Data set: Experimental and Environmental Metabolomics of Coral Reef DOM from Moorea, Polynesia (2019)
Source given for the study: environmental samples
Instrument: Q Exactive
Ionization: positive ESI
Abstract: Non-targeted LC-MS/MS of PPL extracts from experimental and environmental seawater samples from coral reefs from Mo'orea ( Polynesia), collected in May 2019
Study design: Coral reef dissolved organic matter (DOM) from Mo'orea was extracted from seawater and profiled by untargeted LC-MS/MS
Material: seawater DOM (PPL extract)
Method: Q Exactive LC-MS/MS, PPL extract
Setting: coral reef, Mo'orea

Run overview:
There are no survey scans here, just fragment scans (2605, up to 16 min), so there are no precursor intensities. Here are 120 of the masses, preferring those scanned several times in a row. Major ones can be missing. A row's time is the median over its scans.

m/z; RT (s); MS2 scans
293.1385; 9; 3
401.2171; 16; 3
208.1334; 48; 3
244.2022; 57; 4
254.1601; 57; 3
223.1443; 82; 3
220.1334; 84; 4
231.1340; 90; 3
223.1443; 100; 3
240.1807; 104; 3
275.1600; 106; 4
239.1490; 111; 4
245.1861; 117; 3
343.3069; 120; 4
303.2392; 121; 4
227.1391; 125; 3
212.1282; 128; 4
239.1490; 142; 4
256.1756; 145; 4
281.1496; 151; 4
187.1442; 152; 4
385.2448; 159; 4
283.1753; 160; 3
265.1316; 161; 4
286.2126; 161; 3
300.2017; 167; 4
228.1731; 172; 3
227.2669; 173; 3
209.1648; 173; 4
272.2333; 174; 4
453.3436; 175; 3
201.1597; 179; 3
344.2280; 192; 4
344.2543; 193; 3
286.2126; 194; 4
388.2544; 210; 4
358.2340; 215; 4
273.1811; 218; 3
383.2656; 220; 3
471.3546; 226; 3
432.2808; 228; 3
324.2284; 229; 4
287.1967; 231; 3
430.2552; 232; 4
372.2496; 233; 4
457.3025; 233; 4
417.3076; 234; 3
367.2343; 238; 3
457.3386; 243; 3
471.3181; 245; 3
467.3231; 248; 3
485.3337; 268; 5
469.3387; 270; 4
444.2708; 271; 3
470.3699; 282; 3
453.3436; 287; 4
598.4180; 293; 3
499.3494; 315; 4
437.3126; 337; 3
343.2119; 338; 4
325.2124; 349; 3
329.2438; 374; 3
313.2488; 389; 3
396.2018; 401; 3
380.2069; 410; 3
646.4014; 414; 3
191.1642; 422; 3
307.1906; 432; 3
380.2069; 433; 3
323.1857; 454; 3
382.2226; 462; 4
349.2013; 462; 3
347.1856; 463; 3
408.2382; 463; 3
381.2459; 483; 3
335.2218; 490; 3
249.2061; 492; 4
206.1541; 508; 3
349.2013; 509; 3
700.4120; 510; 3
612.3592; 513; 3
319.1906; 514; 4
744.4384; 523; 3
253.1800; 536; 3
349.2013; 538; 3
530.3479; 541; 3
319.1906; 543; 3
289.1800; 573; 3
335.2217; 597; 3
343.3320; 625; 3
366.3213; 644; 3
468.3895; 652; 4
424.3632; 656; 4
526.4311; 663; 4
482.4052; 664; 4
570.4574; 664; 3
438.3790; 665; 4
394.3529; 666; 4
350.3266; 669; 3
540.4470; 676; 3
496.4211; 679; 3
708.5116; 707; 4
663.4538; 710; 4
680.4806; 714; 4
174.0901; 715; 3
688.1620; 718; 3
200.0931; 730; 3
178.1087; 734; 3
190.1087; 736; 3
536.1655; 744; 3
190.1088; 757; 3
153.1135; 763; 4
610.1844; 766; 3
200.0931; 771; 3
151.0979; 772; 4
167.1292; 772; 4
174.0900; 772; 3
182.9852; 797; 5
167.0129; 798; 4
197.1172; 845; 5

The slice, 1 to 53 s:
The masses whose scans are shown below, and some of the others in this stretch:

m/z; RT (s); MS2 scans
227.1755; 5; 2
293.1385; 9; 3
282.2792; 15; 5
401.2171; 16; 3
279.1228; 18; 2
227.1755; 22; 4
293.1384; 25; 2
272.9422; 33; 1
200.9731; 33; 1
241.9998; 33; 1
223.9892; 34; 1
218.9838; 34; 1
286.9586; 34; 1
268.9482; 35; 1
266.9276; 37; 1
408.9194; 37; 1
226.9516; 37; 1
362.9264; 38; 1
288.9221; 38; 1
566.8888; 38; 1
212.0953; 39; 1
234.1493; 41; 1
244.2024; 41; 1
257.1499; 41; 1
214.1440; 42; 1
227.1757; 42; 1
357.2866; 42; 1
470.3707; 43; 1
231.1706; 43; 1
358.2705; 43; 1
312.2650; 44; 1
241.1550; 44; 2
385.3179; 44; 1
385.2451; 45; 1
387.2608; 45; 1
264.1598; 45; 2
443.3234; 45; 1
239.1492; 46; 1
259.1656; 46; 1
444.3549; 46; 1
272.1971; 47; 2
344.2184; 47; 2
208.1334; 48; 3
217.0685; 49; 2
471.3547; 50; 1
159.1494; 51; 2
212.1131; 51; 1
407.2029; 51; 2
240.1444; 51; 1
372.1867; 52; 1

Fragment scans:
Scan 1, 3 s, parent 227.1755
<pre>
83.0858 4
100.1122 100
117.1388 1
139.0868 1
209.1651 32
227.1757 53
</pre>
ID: The ion is C12H23N2O2+.
Peak assignments:
  100.1122 C6H14N+ (C6H9NO2 lost)
  209.1651 C12H21N2O+ (H2O lost)
  227.1757 C12H23N2O2+ precursor

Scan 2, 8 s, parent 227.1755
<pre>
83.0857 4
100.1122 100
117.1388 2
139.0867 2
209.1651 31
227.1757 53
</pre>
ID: The ion is C12H23N2O2+.
Peak assignments:
  100.1122 C6H14N+ (C6H9NO2 lost)
  209.1651 C12H21N2O+ (H2O lost)
  227.1757 C12H23N2O2+ precursor

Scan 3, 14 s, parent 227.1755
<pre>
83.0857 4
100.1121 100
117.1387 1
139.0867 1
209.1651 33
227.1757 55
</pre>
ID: The ion is C12H23N2O2+.
Peak assignments:
  100.1121 C6H14N+ (C6H9NO2 lost)
  209.1651 C12H21N2O+ (H2O lost)
  227.1757 C12H23N2O2+ precursor

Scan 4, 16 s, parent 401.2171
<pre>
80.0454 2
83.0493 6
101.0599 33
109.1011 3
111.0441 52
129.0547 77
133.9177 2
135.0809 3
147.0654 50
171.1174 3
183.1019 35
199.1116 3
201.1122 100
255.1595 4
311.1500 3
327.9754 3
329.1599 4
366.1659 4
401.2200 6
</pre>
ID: The ion is C20H33O8+. Class: Carboxylic acids and derivatives.
Peak assignments:
  83.0493 C5H7O+
  101.0599 C5H9O2+
  111.0441 C6H7O2+
  129.0547 C6H9O3+
  147.0654 C6H11O4+
  183.1019 C10H15O3+
  201.1122 C10H17O4+
  255.1595 C14H23O4+ (C6H10O4 lost)
  329.1599 C16H25O7+ (C4H8O lost)
  401.2200 C20H33O8+ precursor

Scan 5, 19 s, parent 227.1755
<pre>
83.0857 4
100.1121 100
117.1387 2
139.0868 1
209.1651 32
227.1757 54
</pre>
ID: The ion is C12H23N2O2+.
Peak assignments:
  83.0857 C6H11+ (C6H12N2O2 lost)
  100.1121 C6H14N+ (C6H9NO2 lost)
  209.1651 C12H21N2O+ (H2O lost)
  227.1757 C12H23N2O2+ precursor

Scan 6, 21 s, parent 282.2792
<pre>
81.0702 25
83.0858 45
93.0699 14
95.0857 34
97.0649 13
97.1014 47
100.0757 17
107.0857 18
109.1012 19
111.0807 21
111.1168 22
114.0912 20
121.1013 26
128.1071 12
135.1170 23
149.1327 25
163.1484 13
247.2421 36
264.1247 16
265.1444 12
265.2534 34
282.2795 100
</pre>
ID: C18H35NO, [M+H]+: FA 18:1 amide or an isomer (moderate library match). The chain is known only by its carbons and double bonds. Class: fatty acid amide.
Peak assignments:
  81.0702 C6H9+
  83.0858 C6H11+ (C12H25NO lost)
  93.0699 C7H9+
  95.0857 C7H11+ (C11H25NO lost)
  97.1014 C7H13+ (C11H23NO lost)
  100.0757 C5H10NO+ (C13H26 lost)
  107.0857 C8H11+
  109.1012 C8H13+ (C10H23NO lost)
  111.1168 C8H15+ (C10H21NO lost)
  114.0912 C6H12NO+ (C12H24 lost)
  121.1013 C9H13+
  128.1071 C7H14NO+ (C11H22 lost)
  135.1170 C10H15+
  149.1327 C11H17+
  247.2421 C18H31+ (H2O + NH3 lost)
  265.2534 C18H33O+ (NH3 lost)
  282.2795 C18H36NO+ precursor

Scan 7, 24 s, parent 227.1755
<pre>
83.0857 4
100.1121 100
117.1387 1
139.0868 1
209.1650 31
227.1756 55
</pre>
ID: The ion is C12H23N2O2+.
Peak assignments:
  100.1121 C6H14N+ (C6H9NO2 lost)
  209.1650 C12H21N2O+ (H2O lost)
  227.1756 C12H23N2O2+ precursor

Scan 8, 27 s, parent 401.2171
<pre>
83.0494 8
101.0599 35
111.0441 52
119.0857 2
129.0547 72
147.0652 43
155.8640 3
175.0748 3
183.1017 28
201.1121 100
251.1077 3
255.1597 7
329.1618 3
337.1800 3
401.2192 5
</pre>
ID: The ion is C20H33O8+. Class: Carboxylic acids and derivatives.
Peak assignments:
  83.0494 C5H7O+
  101.0599 C5H9O2+
  111.0441 C6H7O2+
  129.0547 C6H9O3+
  147.0652 C6H11O4+
  183.1017 C10H15O3+
  201.1121 C10H17O4+
  255.1597 C14H23O4+ (C6H10O4 lost)
  401.2192 C20H33O8+ precursor

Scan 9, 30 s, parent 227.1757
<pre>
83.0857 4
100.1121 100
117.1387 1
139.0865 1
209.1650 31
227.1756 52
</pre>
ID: The ion is C12H23N2O2+.
Peak assignments:
  83.0857 C6H11+ (C6H12N2O2 lost)
  100.1121 C6H14N+ (C6H9NO2 lost)
  209.1650 C12H21N2O+ (H2O lost)
  227.1756 C12H23N2O2+ precursor

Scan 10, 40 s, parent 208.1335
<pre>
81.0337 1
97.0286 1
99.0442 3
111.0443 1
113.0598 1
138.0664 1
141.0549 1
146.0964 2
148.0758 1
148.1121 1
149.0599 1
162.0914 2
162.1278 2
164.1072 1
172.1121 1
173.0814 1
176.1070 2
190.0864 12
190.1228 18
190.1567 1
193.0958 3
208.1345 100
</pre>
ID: The ion is C12H18NO2+.
Peak assignments:
  81.0337 C5H5O+ (C7H13NO lost)
  97.0286 C5H5O2+ (C7H13N lost)
  99.0442 C5H7O2+ (C7H11N lost)
  111.0443 C6H7O2+ (C6H11N lost)
  113.0598 C6H9O2+ (C6H9N lost)
  146.0964 C10H12N+ (C2H6O2 lost)
  148.0758 C9H10NO+ (C3H8O lost)
  148.1121 C10H14N+ (C2H4O2 lost)
  149.0599 C9H9O2+ (C3H9N lost)
  162.0914 C10H12NO+ (C2H6O lost)
  162.1278 C11H16N+ (CH2O2 lost)
  164.1072 C10H14NO+ (C2H4O lost)
  172.1121 C12H14N+ (2 H2O lost)
  176.1070 C11H14NO+ (CH4O lost)
  190.1228 C12H16NO+ (H2O lost)
  208.1345 C12H18NO2+ precursor

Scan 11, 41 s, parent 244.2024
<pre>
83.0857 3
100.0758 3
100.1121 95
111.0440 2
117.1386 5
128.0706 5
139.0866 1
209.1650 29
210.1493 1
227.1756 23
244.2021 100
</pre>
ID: The ion is C12H26N3O2+.
Peak assignments:
  100.1121 C6H14N+ (C6H12N2O2 lost)
  117.1386 C6H17N2+ (C6H9NO2 lost)
  128.0706 C6H10NO2+ (C6H16N2 lost)
  209.1650 C12H21N2O+ (H2O + NH3 lost)
  227.1756 C12H23N2O2+ (NH3 lost)
  244.2021 C12H26N3O2+ precursor

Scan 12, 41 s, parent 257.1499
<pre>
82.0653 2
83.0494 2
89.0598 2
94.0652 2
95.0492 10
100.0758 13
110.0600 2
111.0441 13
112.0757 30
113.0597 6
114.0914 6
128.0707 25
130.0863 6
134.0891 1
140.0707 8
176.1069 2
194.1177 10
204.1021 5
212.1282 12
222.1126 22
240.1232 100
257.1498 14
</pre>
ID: The ion is C12H21N2O4+.
Peak assignments:
  95.0492 C6H7O+ (C6H14N2O3 lost)
  100.0758 C5H10NO+ (C7H11NO3 lost)
  111.0441 C6H7O2+ (C6H14N2O2 lost)
  112.0757 C6H10NO+ (C6H11NO3 lost)
  113.0597 C6H9O2+ (C6H12N2O2 lost)
  114.0914 C6H12NO+ (C6H9NO3 lost)
  128.0707 C6H10NO2+ (C6H11NO2 lost)
  130.0863 C6H12NO2+ (C6H9NO2 lost)
  140.0707 C7H10NO2+ (C5H11NO2 lost)
  194.1177 C11H16NO2+ (CH5NO2 lost)
  204.1021 C12H14NO2+ (2 H2O + NH3 lost)
  212.1282 C11H18NO3+ (CH3NO lost)
  222.1126 C12H16NO3+ (H2O + NH3 lost)
  240.1232 C12H18NO4+ (NH3 lost)
  257.1498 C12H21N2O4+ precursor

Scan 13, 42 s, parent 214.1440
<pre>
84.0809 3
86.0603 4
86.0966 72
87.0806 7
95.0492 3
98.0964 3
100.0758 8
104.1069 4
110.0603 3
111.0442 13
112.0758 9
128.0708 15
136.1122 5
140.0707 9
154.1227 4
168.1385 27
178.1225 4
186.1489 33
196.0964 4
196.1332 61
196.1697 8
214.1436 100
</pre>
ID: The ion is C11H20NO3+.
Peak assignments:
  86.0603 C4H8NO+ (C7H12O2 lost)
  86.0966 C5H12N+ (C6H8O3 lost)
  87.0806 C5H11O+ (C6H9NO2 lost)
  100.0758 C5H10NO+ (C6H10O2 lost)
  104.1069 C5H14NO+ (C6H6O2 lost)
  111.0442 C6H7O2+ (C5H13NO lost)
  112.0758 C6H10NO+ (C5H10O2 lost)
  128.0708 C6H10NO2+ (C5H10O lost)
  136.1122 C9H14N+ (C2H6O3 lost)
  140.0707 C7H10NO2+ (C4H10O lost)
  154.1227 C9H16NO+ (C2H4O2 lost)
  168.1385 C10H18NO+ (CH2O2 lost)
  178.1225 C11H16NO+ (2 H2O lost)
  186.1489 C10H20NO2+ (CO lost)
  196.1332 C11H18NO2+ (H2O lost)
  214.1436 C11H20NO3+ precursor

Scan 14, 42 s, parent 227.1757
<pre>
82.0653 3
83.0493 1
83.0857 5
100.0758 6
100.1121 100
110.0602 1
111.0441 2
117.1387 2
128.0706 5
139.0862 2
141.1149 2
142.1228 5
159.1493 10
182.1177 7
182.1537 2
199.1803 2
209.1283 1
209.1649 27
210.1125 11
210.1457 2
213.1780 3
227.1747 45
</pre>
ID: The ion is C12H23N2O2+.
Peak assignments:
  83.0857 C6H11+ (C6H12N2O2 lost)
  100.0758 C5H10NO+ (C7H13NO lost)
  100.1121 C6H14N+ (C6H9NO2 lost)
  128.0706 C6H10NO2+ (C6H13N lost)
  142.1228 C8H16NO+ (C4H7NO lost)
  159.1493 C8H19N2O+ (C4H4O lost)
  182.1177 C10H16NO2+ (C2H7N lost)
  209.1649 C12H21N2O+ (H2O lost)
  227.1747 C12H23N2O2+ precursor

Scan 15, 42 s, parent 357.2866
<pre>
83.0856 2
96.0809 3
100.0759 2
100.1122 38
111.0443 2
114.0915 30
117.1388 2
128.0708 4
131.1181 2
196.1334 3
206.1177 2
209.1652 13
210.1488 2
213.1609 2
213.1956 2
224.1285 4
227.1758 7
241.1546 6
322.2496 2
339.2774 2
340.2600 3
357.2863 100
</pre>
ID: Ion C18H37N4O3+, likely [M+H]+ of C18H36N4O3; structure open.
Peak assignments:
  83.0856 C6H11+
  96.0809 C6H10N+
  100.0759 C5H10NO+
  100.1122 C6H14N+
  111.0443 C6H7O2+
  114.0915 C6H12NO+
  117.1388 C6H17N2+
  128.0708 C6H10NO2+
  131.1181 C6H15N2O+
  196.1334 C11H18NO2+ (C7H19N3O lost)
  209.1652 C12H21N2O+ (C6H16N2O2 lost)
  210.1488 C12H20NO2+ (C6H17N3O lost)
  213.1609 C11H21N2O2+ (C7H16N2O lost)
  213.1956 C12H25N2O+ (C6H12N2O2 lost)
  227.1758 C12H23N2O2+ (C6H14N2O lost)
  241.1546 C12H21N2O3+ (C6H16N2 lost)
  322.2496 C18H32N3O2+ (H2O + NH3 lost)
  340.2600 C18H34N3O3+ (NH3 lost)
  357.2863 C18H37N4O3+ precursor

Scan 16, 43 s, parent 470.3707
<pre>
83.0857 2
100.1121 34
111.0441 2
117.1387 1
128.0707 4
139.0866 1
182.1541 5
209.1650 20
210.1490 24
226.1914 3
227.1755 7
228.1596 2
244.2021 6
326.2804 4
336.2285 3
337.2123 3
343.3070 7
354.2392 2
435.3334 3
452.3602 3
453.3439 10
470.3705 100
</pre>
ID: Ion C24H48N5O4+, likely [M+H]+ of C24H47N5O4; structure open.
Peak assignments:
  83.0857 C6H11+
  100.1121 C6H14N+
  111.0441 C6H7O2+
  128.0707 C6H10NO2+
  139.0866 C7H11N2O+
  182.1541 C11H20NO+
  209.1650 C12H21N2O+
  210.1490 C12H20NO2+
  226.1914 C12H24N3O+
  227.1755 C12H23N2O2+
  228.1596 C12H22NO3+
  244.2021 C12H26N3O2+
  326.2804 C18H36N3O2+ (C6H12N2O2 lost)
  343.3070 C18H39N4O2+ (C6H9NO2 lost)
  354.2392 C18H32N3O4+ (C6H16N2 lost)
  435.3334 C24H43N4O3+ (H2O + NH3 lost)
  452.3602 C24H46N5O3+ (H2O lost)
  453.3439 C24H45N4O4+ (NH3 lost)
  470.3705 C24H48N5O4+ precursor

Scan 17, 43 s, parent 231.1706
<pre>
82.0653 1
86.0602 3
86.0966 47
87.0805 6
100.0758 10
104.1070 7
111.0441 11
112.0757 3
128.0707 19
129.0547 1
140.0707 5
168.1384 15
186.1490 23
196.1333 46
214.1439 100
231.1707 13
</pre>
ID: Ion C11H23N2O3+, likely [M+H]+ of C11H22N2O3; structure open. Class: Fatty Acyls.
Ranked candidates for C11H22N2O3 [M+H]+:
  NC(=O)CCCCC(=O)NCCCCCO (in silico) (14%)
  something else (86%)
Peak assignments:
  86.0966 C5H12N+ (C6H11NO3 lost)
  87.0805 C5H11O+ (C6H12N2O2 lost)
  100.0758 C5H10NO+ (C6H13NO2 lost)
  104.1070 C5H14NO+ (C6H9NO2 lost)
  111.0441 C6H7O2+
  128.0707 C6H10NO2+ (C5H13NO lost)
  168.1384 C10H18NO+ (CH5NO2 lost)
  186.1490 C10H20NO2+ (CH3NO lost)
  196.1333 C11H18NO2+ (H2O + NH3 lost)
  214.1439 C11H20NO3+ (NH3 lost)
  231.1707 C11H23N2O3+ precursor

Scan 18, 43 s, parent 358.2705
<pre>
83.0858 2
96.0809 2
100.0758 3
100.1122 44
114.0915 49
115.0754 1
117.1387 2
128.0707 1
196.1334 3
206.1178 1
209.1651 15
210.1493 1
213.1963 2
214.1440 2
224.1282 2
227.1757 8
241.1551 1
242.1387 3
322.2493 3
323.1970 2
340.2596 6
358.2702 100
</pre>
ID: Ion C18H36N3O4+, likely [M+H]+ of C18H35N3O4; structure open. Class: Fatty Acyls.
Ranked candidates for C18H35N3O4 [M+H]+:
  6-[6-(6-aminohexanoylamino)hexanoylamino]hexanoic acid, NCCCCCC(=O)NCCCCCC(=O)NCCCCCC(=O)O (6%)
  NCCCCCCNC(=O)CCCCC(=O)NCCCCCC(=O)O (in silico) (5%)
  something else (89%)
Peak assignments:
  83.0858 C6H11+
  100.0758 C5H10NO+
  100.1122 C6H14N+
  114.0915 C6H12NO+
  117.1387 C6H17N2+
  196.1334 C11H18NO2+ (C7H18N2O2 lost)
  209.1651 C12H21N2O+ (C6H15NO3 lost)
  213.1963 C12H25N2O+ (C6H11NO3 lost)
  227.1757 C12H23N2O2+ (C6H13NO2 lost)
  242.1387 C12H20NO4+ (C6H16N2 lost)
  322.2493 C18H32N3O2+ (2 H2O lost)
  340.2596 C18H34N3O3+ (H2O lost)
  358.2702 C18H36N3O4+ precursor

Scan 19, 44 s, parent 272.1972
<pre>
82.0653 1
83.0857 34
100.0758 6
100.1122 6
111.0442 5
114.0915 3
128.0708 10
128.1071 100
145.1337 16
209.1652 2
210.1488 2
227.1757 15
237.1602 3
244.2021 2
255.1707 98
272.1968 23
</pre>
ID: The ion is C13H26N3O3+. Class: Carboxylic acids and derivatives.
Peak assignments:
  83.0857 C6H11+ (C7H15N3O3 lost)
  100.0758 C5H10NO+ (C8H16N2O2 lost)
  100.1122 C6H14N+ (C7H12N2O3 lost)
  111.0442 C6H7O2+ (C7H19N3O lost)
  128.0708 C6H10NO2+ (C7H16N2O lost)
  128.1071 C7H14NO+ (C6H12N2O2 lost)
  145.1337 C7H17N2O+ (C6H9NO2 lost)
  227.1757 C12H23N2O2+ (CH3NO lost)
  255.1707 C13H23N2O3+ (NH3 lost)
  272.1968 C13H26N3O3+ precursor

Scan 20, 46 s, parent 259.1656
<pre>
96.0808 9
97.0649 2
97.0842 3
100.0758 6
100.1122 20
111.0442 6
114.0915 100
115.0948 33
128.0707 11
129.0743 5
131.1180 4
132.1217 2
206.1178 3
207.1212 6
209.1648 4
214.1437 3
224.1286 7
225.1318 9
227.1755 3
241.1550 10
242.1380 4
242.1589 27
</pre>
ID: Ion C12H23N2O4+, likely [M+H]+ of C12H22N2O4; structure open.
Peak assignments:
  96.0808 C6H10N+ (C6H13NO4 lost)
  100.0758 C5H10NO+ (C7H13NO3 lost)
  100.1122 C6H14N+ (C6H9NO4 lost)
  111.0442 C6H7O2+ (C6H16N2O2 lost)
  114.0915 C6H12NO+ (C6H11NO3 lost)
  128.0707 C6H10NO2+ (C6H13NO2 lost)
  131.1180 C6H15N2O+ (C6H8O3 lost)
  224.1286 C12H18NO3+ (H2O + NH3 lost)
  241.1550 C12H21N2O3+ (H2O lost)
  242.1380 C12H20NO4+ (NH3 lost)

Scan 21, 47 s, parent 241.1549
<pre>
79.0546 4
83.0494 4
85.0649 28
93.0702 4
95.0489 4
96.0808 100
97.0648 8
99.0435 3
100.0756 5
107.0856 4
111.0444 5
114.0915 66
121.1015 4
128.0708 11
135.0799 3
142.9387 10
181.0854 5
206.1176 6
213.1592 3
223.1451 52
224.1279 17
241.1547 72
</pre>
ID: The ion is C12H21N2O3+.
Peak assignments:
  79.0546 C6H7+ (C6H14N2O3 lost)
  83.0494 C5H7O+ (C7H14N2O2 lost)
  85.0649 C5H9O+ (C7H12N2O2 lost)
  93.0702 C7H9+ (C5H12N2O3 lost)
  96.0808 C6H10N+ (C6H11NO3 lost)
  97.0648 C6H9O+ (C6H12N2O2 lost)
  100.0756 C5H10NO+ (C7H11NO2 lost)
  107.0856 C8H11+ (C4H10N2O3 lost)
  111.0444 C6H7O2+ (C6H14N2O lost)
  114.0915 C6H12NO+ (C6H9NO2 lost)
  121.1015 C9H13+ (C3H8N2O3 lost)
  128.0708 C6H10NO2+ (C6H11NO lost)
  181.0854 C10H13O3+ (C2H8N2 lost)
  206.1176 C12H16NO2+ (H2O + NH3 lost)
  223.1451 C12H19N2O2+ (H2O lost)
  224.1279 C12H18NO3+ (NH3 lost)
  241.1547 C12H21N2O3+ precursor

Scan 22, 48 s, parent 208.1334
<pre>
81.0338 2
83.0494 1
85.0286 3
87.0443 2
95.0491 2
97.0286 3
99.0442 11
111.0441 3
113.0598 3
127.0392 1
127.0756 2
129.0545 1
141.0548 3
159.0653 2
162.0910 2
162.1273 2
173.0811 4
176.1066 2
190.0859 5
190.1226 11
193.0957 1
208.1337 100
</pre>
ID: The ion is C12H18NO2+.
Peak assignments:
  81.0338 C5H5O+ (C7H13NO lost)
  83.0494 C5H7O+ (C7H11NO lost)
  85.0286 C4H5O2+ (C8H13N lost)
  87.0443 C4H7O2+ (C8H11N lost)
  95.0491 C6H7O+ (C6H11NO lost)
  97.0286 C5H5O2+ (C7H13N lost)
  99.0442 C5H7O2+ (C7H11N lost)
  111.0441 C6H7O2+ (C6H11N lost)
  113.0598 C6H9O2+ (C6H9N lost)
  127.0756 C7H11O2+ (C5H7N lost)
  162.0910 C10H12NO+ (C2H6O lost)
  162.1273 C11H16N+ (CH2O2 lost)
  176.1066 C11H14NO+ (CH4O lost)
  190.1226 C12H16NO+ (H2O lost)
  208.1337 C12H18NO2+ precursor

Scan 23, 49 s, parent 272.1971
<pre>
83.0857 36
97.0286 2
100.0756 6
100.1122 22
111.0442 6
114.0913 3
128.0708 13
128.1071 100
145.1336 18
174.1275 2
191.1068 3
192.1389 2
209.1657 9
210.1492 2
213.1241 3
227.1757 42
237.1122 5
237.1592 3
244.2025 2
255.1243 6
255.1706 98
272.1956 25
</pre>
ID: The ion is C13H26N3O3+. Class: Carboxylic acids and derivatives.
Peak assignments:
  83.0857 C6H11+ (C7H15N3O3 lost)
  100.0756 C5H10NO+ (C8H16N2O2 lost)
  100.1122 C6H14N+ (C7H12N2O3 lost)
  111.0442 C6H7O2+ (C7H19N3O lost)
  128.0708 C6H10NO2+ (C7H16N2O lost)
  128.1071 C7H14NO+ (C6H12N2O2 lost)
  145.1336 C7H17N2O+ (C6H9NO2 lost)
  209.1657 C12H21N2O+ (CH5NO2 lost)
  227.1757 C12H23N2O2+ (CH3NO lost)
  255.1706 C13H23N2O3+ (NH3 lost)
  272.1956 C13H26N3O3+ precursor

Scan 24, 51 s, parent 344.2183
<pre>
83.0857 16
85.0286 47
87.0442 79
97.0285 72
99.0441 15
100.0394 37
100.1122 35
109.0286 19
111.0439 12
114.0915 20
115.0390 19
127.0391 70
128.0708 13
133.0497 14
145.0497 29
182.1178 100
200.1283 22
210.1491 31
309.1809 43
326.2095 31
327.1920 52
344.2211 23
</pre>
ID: Best ion formula, uncertain: C16H30N3O5+.
Peak assignments:
  83.0857 C6H11+
  85.0286 C4H5O2+
  87.0442 C4H7O2+
  97.0285 C5H5O2+
  99.0441 C5H7O2+
  100.0394 C4H6NO2+
  100.1122 C6H14N+
  109.0286 C6H5O2+
  111.0439 C6H7O2+
  114.0915 C6H12NO+
  115.0390 C5H7O3+
  127.0391 C6H7O3+
  128.0708 C6H10NO2+
  133.0497 C5H9O4+
  145.0497 C6H9O4+ (C10H21N3O lost)
  182.1178 C10H16NO2+ (C6H14N2O3 lost)
  200.1283 C10H18NO3+ (C6H12N2O2 lost)
  210.1491 C12H20NO2+ (C4H10N2O3 lost)
  309.1809 C16H25N2O4+ (H2O + NH3 lost)
  327.1920 C16H27N2O5+ (NH3 lost)
  344.2211 C16H30N3O5+ precursor

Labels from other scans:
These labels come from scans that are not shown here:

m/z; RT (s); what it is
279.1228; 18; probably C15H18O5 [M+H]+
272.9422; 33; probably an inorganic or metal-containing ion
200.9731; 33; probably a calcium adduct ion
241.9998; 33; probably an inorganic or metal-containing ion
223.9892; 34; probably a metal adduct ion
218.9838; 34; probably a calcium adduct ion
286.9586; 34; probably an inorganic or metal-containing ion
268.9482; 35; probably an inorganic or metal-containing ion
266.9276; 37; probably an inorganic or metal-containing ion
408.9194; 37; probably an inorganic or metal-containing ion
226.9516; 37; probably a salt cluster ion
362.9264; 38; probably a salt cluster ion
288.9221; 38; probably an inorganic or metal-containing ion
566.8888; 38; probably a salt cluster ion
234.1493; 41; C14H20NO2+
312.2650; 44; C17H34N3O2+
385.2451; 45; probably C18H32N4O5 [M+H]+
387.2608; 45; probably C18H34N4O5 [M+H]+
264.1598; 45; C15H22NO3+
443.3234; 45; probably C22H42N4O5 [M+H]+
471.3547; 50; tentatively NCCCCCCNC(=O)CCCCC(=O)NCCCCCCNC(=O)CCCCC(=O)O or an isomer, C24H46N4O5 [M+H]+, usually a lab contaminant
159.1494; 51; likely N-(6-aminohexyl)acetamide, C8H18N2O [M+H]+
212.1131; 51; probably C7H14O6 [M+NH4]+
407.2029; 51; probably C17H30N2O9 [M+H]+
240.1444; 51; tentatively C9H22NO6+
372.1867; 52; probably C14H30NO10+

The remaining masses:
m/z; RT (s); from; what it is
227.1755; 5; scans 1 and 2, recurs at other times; C12H23N2O2+ (perhaps background, or a peak's tail)
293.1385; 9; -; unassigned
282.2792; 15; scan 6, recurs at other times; tentatively FA 18:1 amide or an isomer, C18H35NO [M+H]+, usually a lab contaminant (perhaps background, or a peak's tail)
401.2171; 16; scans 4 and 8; C20H33O8+
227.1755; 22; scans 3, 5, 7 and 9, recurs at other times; C12H23N2O2+ (perhaps background, or a peak's tail)
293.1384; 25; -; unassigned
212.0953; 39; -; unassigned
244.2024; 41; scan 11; C12H26N3O2+
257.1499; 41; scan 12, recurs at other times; C12H21N2O4+ (perhaps background, or a peak's tail)
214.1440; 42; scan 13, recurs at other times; C11H20NO3+ (perhaps background, or a peak's tail)
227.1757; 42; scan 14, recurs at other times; C12H23N2O2+ (perhaps background, or a peak's tail)
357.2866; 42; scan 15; probably C18H36N4O3 [M+H]+
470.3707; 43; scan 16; probably C24H47N5O4 [M+H]+
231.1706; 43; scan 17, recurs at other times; probably C11H22N2O3 [M+H]+ (perhaps background, or a peak's tail)
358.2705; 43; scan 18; probably C18H35N3O4 [M+H]+
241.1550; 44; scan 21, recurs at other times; C12H21N2O3+ (perhaps background, or a peak's tail)
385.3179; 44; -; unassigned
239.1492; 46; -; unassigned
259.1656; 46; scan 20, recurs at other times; probably C12H22N2O4 [M+H]+ (perhaps background, or a peak's tail)
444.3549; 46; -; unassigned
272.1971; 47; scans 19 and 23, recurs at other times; C13H26N3O3+ (perhaps background, or a peak's tail)
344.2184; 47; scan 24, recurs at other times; tentatively C16H30N3O5+ (perhaps background, or a peak's tail)
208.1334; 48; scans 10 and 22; C12H18NO2+
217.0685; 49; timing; probably [M+Na]+ of the molecule that gives 212.1131 (C7H14O6)

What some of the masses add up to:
- At 51 s, 2 masses probably come from one molecule, C7H14O6: 212.1131 [M+NH4]+ and 217.0685 [M+Na]+.